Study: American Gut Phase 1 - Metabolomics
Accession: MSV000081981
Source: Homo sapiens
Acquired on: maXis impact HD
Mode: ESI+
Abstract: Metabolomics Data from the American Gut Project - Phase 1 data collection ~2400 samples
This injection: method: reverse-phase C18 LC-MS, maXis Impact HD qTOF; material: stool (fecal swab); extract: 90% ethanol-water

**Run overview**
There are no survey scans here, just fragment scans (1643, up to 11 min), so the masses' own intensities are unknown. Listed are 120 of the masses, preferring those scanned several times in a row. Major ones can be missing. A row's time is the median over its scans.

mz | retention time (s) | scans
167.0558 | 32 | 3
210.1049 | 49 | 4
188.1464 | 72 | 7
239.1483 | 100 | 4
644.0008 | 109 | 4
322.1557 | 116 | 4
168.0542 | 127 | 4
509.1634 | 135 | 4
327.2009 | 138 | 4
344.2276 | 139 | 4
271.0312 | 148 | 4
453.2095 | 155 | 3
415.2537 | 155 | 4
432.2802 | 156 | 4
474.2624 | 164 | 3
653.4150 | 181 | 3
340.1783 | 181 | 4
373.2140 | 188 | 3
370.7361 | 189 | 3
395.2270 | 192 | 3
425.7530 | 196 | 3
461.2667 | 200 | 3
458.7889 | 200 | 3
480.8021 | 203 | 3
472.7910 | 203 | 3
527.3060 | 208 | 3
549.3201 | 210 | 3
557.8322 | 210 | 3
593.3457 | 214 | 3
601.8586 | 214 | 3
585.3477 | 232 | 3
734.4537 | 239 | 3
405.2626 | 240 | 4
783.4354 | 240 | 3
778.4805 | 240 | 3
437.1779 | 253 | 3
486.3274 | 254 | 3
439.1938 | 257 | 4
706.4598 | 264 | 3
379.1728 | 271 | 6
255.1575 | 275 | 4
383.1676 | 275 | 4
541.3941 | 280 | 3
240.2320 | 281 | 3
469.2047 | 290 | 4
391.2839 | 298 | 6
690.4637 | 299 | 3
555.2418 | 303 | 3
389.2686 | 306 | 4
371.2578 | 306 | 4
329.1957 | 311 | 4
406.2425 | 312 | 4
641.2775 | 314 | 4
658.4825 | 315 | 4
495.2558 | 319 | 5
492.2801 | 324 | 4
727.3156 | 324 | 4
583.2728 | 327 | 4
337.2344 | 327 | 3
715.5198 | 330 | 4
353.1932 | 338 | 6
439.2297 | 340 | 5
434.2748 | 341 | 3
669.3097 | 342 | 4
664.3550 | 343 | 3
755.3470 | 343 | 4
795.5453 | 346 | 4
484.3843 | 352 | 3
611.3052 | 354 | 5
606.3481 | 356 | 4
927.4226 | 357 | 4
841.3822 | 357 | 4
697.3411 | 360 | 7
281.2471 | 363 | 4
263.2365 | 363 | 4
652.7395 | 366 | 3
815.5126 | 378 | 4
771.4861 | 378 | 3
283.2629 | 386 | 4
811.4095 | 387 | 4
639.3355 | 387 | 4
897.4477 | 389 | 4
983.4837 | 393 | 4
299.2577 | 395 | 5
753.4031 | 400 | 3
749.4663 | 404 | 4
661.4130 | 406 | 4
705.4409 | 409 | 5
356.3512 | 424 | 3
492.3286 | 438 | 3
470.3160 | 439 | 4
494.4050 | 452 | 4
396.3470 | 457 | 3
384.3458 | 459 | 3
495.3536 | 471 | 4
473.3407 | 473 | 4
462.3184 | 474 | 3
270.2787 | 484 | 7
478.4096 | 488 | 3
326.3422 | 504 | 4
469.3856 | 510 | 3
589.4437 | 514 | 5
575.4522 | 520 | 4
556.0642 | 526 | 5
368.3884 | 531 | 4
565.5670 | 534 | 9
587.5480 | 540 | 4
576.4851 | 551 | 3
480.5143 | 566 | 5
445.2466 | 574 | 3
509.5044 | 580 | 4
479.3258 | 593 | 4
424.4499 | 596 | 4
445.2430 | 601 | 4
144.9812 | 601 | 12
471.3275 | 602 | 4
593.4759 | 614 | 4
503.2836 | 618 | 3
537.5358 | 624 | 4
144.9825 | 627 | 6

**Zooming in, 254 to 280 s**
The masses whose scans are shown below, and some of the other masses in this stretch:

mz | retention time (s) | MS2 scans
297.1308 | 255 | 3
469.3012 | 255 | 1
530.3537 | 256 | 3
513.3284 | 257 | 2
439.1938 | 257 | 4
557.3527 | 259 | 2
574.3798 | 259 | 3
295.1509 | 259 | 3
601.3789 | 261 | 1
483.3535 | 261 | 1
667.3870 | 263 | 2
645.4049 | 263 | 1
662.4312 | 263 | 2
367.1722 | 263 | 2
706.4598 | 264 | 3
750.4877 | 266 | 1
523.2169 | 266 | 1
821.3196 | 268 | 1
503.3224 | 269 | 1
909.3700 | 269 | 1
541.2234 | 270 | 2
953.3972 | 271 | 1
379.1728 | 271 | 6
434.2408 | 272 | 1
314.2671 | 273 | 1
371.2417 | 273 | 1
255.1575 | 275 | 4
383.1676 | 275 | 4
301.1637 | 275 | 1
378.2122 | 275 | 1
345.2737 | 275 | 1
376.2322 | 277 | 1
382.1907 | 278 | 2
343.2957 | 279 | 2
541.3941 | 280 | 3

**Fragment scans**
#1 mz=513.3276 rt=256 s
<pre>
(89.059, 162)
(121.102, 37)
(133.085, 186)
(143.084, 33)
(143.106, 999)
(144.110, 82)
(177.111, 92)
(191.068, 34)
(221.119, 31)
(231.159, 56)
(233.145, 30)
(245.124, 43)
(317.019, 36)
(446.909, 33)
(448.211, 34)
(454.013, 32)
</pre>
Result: Tentative composition C24H49O11+. A better scan would help confirm this.
Annotated peaks: 89.059 C4H9O2+; 133.085 C6H13O3+; 143.106 C8H15O2+; 231.159 C12H23O4+

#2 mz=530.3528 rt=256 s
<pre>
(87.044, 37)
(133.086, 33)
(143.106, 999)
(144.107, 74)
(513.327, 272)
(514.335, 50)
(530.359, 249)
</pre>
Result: Tentatively CCCCCC(=O)OCCOCCOCCOCCOCCOCCOCCOCCOCCO (C24H48O11, [M+NH4]+).
Annotated peaks: 143.106 C8H15O2+; 513.327 C24H49O11+ loss of NH3
Structure candidates for C24H48O11 [M+NH4]+, most likely first: CCCCCC(=O)OCCOCCOCCOCCOCCOCCOCCOCCOCCO, p=70%; something else, p=30%

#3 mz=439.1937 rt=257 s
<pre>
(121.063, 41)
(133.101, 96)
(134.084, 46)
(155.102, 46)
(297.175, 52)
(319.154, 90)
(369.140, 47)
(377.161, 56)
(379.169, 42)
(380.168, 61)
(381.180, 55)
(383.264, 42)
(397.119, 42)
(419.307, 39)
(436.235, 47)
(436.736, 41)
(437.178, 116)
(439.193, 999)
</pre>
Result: Tentative composition C20H32NaO9+. A better scan would help confirm this.

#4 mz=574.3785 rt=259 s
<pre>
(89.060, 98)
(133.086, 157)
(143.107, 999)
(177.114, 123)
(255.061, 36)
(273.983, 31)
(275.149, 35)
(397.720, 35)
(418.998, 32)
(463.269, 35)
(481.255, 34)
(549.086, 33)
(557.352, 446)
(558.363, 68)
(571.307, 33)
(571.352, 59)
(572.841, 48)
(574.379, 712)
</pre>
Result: Tentatively CCCCCC(=O)OCCOCCOCCOCCOCCOCCOCCOCCOCCOCCO (C26H52O12, [M+NH4]+).
Annotated peaks: 89.060 C4H9O2+; 133.086 C6H13O3+; 143.107 C8H15O2+; 557.352 C26H53O12+ loss of NH3; 574.379 precursor
Structure candidates for C26H52O12 [M+NH4]+, most likely first: CCCCCC(=O)OCCOCCOCCOCCOCCOCCOCCOCCOCCOCCO, p=66%; CCC(C)(C)C(=O)OCCOCCOCCOCCOCCOCCOCCOCCOCCOCCO, p=4%; something else, p=30%

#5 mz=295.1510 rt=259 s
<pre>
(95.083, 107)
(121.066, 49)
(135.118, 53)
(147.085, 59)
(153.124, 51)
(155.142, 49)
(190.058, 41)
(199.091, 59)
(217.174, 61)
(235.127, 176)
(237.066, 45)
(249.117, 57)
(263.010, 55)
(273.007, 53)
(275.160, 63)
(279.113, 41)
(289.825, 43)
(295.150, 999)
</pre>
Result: Tentative composition C14H24NaO5+. A better scan would help confirm this.

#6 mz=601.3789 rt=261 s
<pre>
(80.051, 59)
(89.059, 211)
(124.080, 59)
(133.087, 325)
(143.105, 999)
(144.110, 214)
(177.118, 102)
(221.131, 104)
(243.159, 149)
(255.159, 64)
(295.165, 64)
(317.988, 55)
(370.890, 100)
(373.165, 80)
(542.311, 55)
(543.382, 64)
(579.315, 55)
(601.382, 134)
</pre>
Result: Tentative composition C28H57O13+.
Annotated peaks: 89.059 C4H9O2+; 143.105 C8H15O2+; 221.131 C17H17+; 243.159 C13H23O4+; 255.159 C14H23O4+; 601.382 precursor

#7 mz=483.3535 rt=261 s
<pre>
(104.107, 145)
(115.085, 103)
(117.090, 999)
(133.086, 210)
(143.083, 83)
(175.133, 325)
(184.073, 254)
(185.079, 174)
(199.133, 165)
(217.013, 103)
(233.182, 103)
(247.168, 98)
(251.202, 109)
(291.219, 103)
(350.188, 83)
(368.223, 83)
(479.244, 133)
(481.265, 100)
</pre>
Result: [M+H]+ of C24H50O9, probably PPG (8), CC(O)COC(C)COC(C)COC(C)COC(C)COC(C)COC(C)COC(C)CO.
Annotated peaks: 117.090 C6H13O2+; 133.086 C6H13O3+; 175.133 C9H19O3+; 199.133 C11H19O3+; 247.168 C16H23O2+
Structure candidates for C24H50O9 [M+H]+, most likely first: PPG (8), CC(O)COC(C)COC(C)COC(C)COC(C)COC(C)COC(C)COC(C)CO, p=81%; something else, p=19%

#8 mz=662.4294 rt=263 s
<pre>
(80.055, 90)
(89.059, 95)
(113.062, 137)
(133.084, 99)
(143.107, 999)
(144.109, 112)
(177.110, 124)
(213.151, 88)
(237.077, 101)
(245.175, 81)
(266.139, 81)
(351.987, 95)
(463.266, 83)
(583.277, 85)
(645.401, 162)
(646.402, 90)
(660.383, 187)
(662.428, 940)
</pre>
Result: The ion is C30H64NO14+. A better scan would help confirm this.
Annotated peaks: 89.059 C4H9O2+; 143.107 C8H15O2+; 237.077 C15H11NO2+•; 245.175 C13H25O4+; 266.139 C14H20NO4+; 645.401 C30H61O14+ loss of NH3; 646.402 C29H60NO14+ loss of CH4; 662.428 precursor

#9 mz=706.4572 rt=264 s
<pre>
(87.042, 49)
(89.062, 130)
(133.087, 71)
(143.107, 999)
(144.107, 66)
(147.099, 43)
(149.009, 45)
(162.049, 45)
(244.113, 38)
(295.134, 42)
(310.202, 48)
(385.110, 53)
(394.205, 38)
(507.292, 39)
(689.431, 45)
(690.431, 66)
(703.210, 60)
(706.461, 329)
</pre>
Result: Tentative composition C32H68NO15+. A better scan would help confirm this.
Annotated peaks: 143.107 C8H15O2+; 310.202 C17H28NO4+; 689.431 C32H65O15+ loss of NH3; 706.461 precursor

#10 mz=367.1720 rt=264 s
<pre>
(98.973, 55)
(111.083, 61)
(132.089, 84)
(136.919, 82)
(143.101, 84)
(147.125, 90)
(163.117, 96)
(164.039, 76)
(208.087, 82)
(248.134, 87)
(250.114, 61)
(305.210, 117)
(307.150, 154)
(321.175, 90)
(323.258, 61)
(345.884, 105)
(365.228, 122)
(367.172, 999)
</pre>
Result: Tentative composition C17H28NaO7+. A better scan would help confirm this.

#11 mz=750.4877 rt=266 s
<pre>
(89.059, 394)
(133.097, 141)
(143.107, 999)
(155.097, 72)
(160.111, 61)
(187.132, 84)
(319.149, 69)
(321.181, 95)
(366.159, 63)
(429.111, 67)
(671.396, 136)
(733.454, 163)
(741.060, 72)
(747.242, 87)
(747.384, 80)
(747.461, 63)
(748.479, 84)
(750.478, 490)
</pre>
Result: Tentative composition C34H72NO16+. A better scan would help confirm this.

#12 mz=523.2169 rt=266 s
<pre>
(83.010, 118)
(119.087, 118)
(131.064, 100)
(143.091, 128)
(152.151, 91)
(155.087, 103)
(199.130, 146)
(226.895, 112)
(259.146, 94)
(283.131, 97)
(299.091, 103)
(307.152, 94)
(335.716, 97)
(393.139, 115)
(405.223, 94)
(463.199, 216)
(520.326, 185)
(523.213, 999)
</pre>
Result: Tentative composition C24H36NaO11+. A better scan would help confirm this.

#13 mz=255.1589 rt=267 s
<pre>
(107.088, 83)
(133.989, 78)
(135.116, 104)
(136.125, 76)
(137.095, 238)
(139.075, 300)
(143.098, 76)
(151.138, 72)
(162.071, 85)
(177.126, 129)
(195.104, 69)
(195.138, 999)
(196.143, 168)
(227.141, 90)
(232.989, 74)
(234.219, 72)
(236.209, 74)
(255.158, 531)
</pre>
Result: C14H23O4+; most likely C14H22O4 as [M+H]+. No structure assigned.
Annotated peaks: 135.116 C10H15+; 137.095 C9H13O+; 139.075 C8H11O2+; 177.126 C12H17O+ loss of C2H6O3; 195.138 C12H19O2+ loss of C2H4O2; 255.158 precursor

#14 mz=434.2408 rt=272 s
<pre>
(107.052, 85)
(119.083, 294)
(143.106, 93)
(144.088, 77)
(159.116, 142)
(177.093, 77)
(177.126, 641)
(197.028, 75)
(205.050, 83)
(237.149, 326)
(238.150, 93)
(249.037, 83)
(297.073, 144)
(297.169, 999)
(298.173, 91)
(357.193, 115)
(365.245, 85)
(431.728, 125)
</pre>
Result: Tentative composition C20H36NO9+. A better scan would help confirm this.
Annotated peaks: 143.106 C8H15O2+; 159.116 C12H15+; 177.126 C12H17O+; 197.028 C5H9O8+; 205.050 C11H9O4+; 237.149 C17H19N+•; 297.169 C16H25O5+

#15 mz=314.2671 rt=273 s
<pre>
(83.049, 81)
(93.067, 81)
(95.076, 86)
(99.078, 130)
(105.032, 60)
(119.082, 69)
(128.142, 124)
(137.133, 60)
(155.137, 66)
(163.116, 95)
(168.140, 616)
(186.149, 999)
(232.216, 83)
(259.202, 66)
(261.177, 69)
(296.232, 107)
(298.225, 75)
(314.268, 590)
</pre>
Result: Tentative composition C18H36NO3+. A better scan would help confirm this.

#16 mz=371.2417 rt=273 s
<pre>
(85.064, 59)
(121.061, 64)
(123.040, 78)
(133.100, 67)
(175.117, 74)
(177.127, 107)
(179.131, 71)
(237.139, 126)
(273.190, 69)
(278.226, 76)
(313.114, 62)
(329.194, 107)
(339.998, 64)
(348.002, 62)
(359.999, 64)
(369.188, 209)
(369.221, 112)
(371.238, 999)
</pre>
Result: Neutral losses: C3H6 to 329.194. By mass alone: 133.100 C10H13+.

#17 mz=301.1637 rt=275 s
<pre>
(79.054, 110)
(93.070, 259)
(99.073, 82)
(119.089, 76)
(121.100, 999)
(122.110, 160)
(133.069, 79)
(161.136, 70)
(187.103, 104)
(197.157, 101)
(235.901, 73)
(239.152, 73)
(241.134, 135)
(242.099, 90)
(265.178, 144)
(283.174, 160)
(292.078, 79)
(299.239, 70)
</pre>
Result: Tentative composition C15H25O6+.
Annotated peaks: 79.054 C6H7+; 93.070 C7H9+; 121.100 C9H13+

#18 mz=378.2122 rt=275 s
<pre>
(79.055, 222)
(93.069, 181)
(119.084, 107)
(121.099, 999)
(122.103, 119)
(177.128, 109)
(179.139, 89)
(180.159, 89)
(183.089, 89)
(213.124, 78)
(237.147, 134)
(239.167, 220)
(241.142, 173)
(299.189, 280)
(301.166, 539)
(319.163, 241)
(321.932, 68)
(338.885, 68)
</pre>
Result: The ion is C17H32NO8+. A better scan would help confirm this.

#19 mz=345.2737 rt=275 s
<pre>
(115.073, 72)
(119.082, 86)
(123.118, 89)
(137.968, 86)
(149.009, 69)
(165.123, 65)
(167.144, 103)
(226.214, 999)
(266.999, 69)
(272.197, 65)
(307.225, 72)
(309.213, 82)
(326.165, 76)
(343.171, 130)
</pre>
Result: [M+H]+ of C18H36N2O4; a weak lead is CCCCCCCCCCCC(=O)NCCN(CCO)CC(=O)O or something close to it.
Annotated peaks: 165.123 C6H17N2O3+; 226.214 C14H28NO+

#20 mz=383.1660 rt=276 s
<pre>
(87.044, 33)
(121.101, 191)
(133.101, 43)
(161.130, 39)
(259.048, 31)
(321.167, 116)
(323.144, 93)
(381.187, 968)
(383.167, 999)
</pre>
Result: C17H28NaO8+; most likely C17H28O8 as [M+Na]+. No structure assigned.

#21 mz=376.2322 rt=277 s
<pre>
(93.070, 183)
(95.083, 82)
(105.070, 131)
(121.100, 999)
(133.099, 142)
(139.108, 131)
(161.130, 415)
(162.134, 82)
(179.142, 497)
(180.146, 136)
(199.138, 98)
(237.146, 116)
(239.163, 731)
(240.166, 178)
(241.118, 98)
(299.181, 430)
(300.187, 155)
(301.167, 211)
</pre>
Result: C18H34NO7+; most likely C18H30O7 as [M+NH4]+. No structure assigned. A better scan would help confirm this.
Annotated peaks: 93.070 C7H9+; 105.070 C8H9+; 121.100 C9H13+; 179.142 C12H19O+; 239.163 C14H23O3+

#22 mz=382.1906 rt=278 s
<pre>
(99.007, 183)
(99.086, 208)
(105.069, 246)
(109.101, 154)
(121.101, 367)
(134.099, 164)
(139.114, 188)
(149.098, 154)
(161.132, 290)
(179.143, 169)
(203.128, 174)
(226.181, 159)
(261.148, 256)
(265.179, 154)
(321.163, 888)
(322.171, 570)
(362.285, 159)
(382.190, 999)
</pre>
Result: Tentative composition C18H30NaO7+. The selected precursor is its M+1 isotope peak.

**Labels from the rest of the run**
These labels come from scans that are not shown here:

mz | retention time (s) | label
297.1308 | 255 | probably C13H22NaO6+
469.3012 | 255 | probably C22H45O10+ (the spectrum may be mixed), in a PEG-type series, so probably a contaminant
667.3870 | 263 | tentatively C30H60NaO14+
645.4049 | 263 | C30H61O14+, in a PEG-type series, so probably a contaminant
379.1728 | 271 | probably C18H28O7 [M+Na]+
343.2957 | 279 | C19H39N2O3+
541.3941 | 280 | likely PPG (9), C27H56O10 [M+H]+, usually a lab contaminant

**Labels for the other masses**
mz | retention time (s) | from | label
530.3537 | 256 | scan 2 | tentatively CCCCCC(=O)OCCOCCOCCOCCOCCOCCOCCOCCOCCO, C24H48O11 [M+NH4]+, usually a lab contaminant
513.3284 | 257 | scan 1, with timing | probably [M+H]+ of the molecule that gives 530.3537 (tentatively CCCCCC(=O)OCCOCCOCCOCCOCCOCCOCCOCCOCCO), usually a lab contaminant
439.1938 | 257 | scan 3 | tentatively C20H32NaO9+
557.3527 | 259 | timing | probably [M+H]+ of the molecule that gives 574.3798 (tentatively CCCCCC(=O)OCCOCCOCCOCCOCCOCCOCCOCCOCCOCCO), usually a lab contaminant
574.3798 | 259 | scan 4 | tentatively CCCCCC(=O)OCCOCCOCCOCCOCCOCCOCCOCCOCCOCCO, C26H52O12 [M+NH4]+, usually a lab contaminant
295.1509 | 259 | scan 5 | tentatively C14H24NaO5+
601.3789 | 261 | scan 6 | tentatively C28H57O13+, in a PEG-type series, so probably a contaminant
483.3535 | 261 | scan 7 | likely PPG (8), C24H50O9 [M+H]+, usually a lab contaminant
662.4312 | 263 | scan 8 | probably C30H64NO14+
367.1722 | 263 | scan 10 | tentatively C17H28NaO7+
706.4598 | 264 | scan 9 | tentatively C32H68NO15+
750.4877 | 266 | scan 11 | tentatively C34H72NO16+
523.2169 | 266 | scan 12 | tentatively C24H36NaO11+
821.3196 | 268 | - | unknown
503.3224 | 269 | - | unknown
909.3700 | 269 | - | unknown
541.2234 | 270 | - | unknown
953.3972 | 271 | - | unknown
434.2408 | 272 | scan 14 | tentatively C20H36NO9+
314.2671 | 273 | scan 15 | tentatively C18H36NO3+
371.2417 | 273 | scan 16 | unknown
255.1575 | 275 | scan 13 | probably C14H22O4 [M+H]+
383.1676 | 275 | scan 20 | probably C17H28O8 [M+Na]+
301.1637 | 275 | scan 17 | tentatively C15H25O6+
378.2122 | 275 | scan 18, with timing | probably [M+NH4]+ of the molecule that gives 383.1676 (C17H28O8)
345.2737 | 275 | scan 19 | tentatively CCCCCCCCCCCC(=O)NCCN(CCO)CC(=O)O or an isomer, C18H36N2O4 [M+H]+, usually a lab contaminant
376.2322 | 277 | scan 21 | probably C18H30O7 [M+NH4]+
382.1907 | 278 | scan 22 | perhaps an isotope peak of C18H30NaO7+

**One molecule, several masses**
- At 256 s, 2 masses probably come from one molecule, tentatively CCCCCC(=O)OCCOCCOCCOCCOCCOCCOCCOCCOCCO (C24H48O11), usually a lab contaminant: 530.3537 [M+NH4]+ and 513.3284 [M+H]+.
- At 259 s, 2 masses probably come from one molecule, tentatively CCCCCC(=O)OCCOCCOCCOCCOCCOCCOCCOCCOCCOCCO (C26H52O12), usually a lab contaminant: 574.3798 [M+NH4]+ and 557.3527 [M+H]+.
- At 275 s, 2 masses probably come from one molecule, C17H28O8: 383.1676 [M+Na]+ and 378.2122 [M+NH4]+.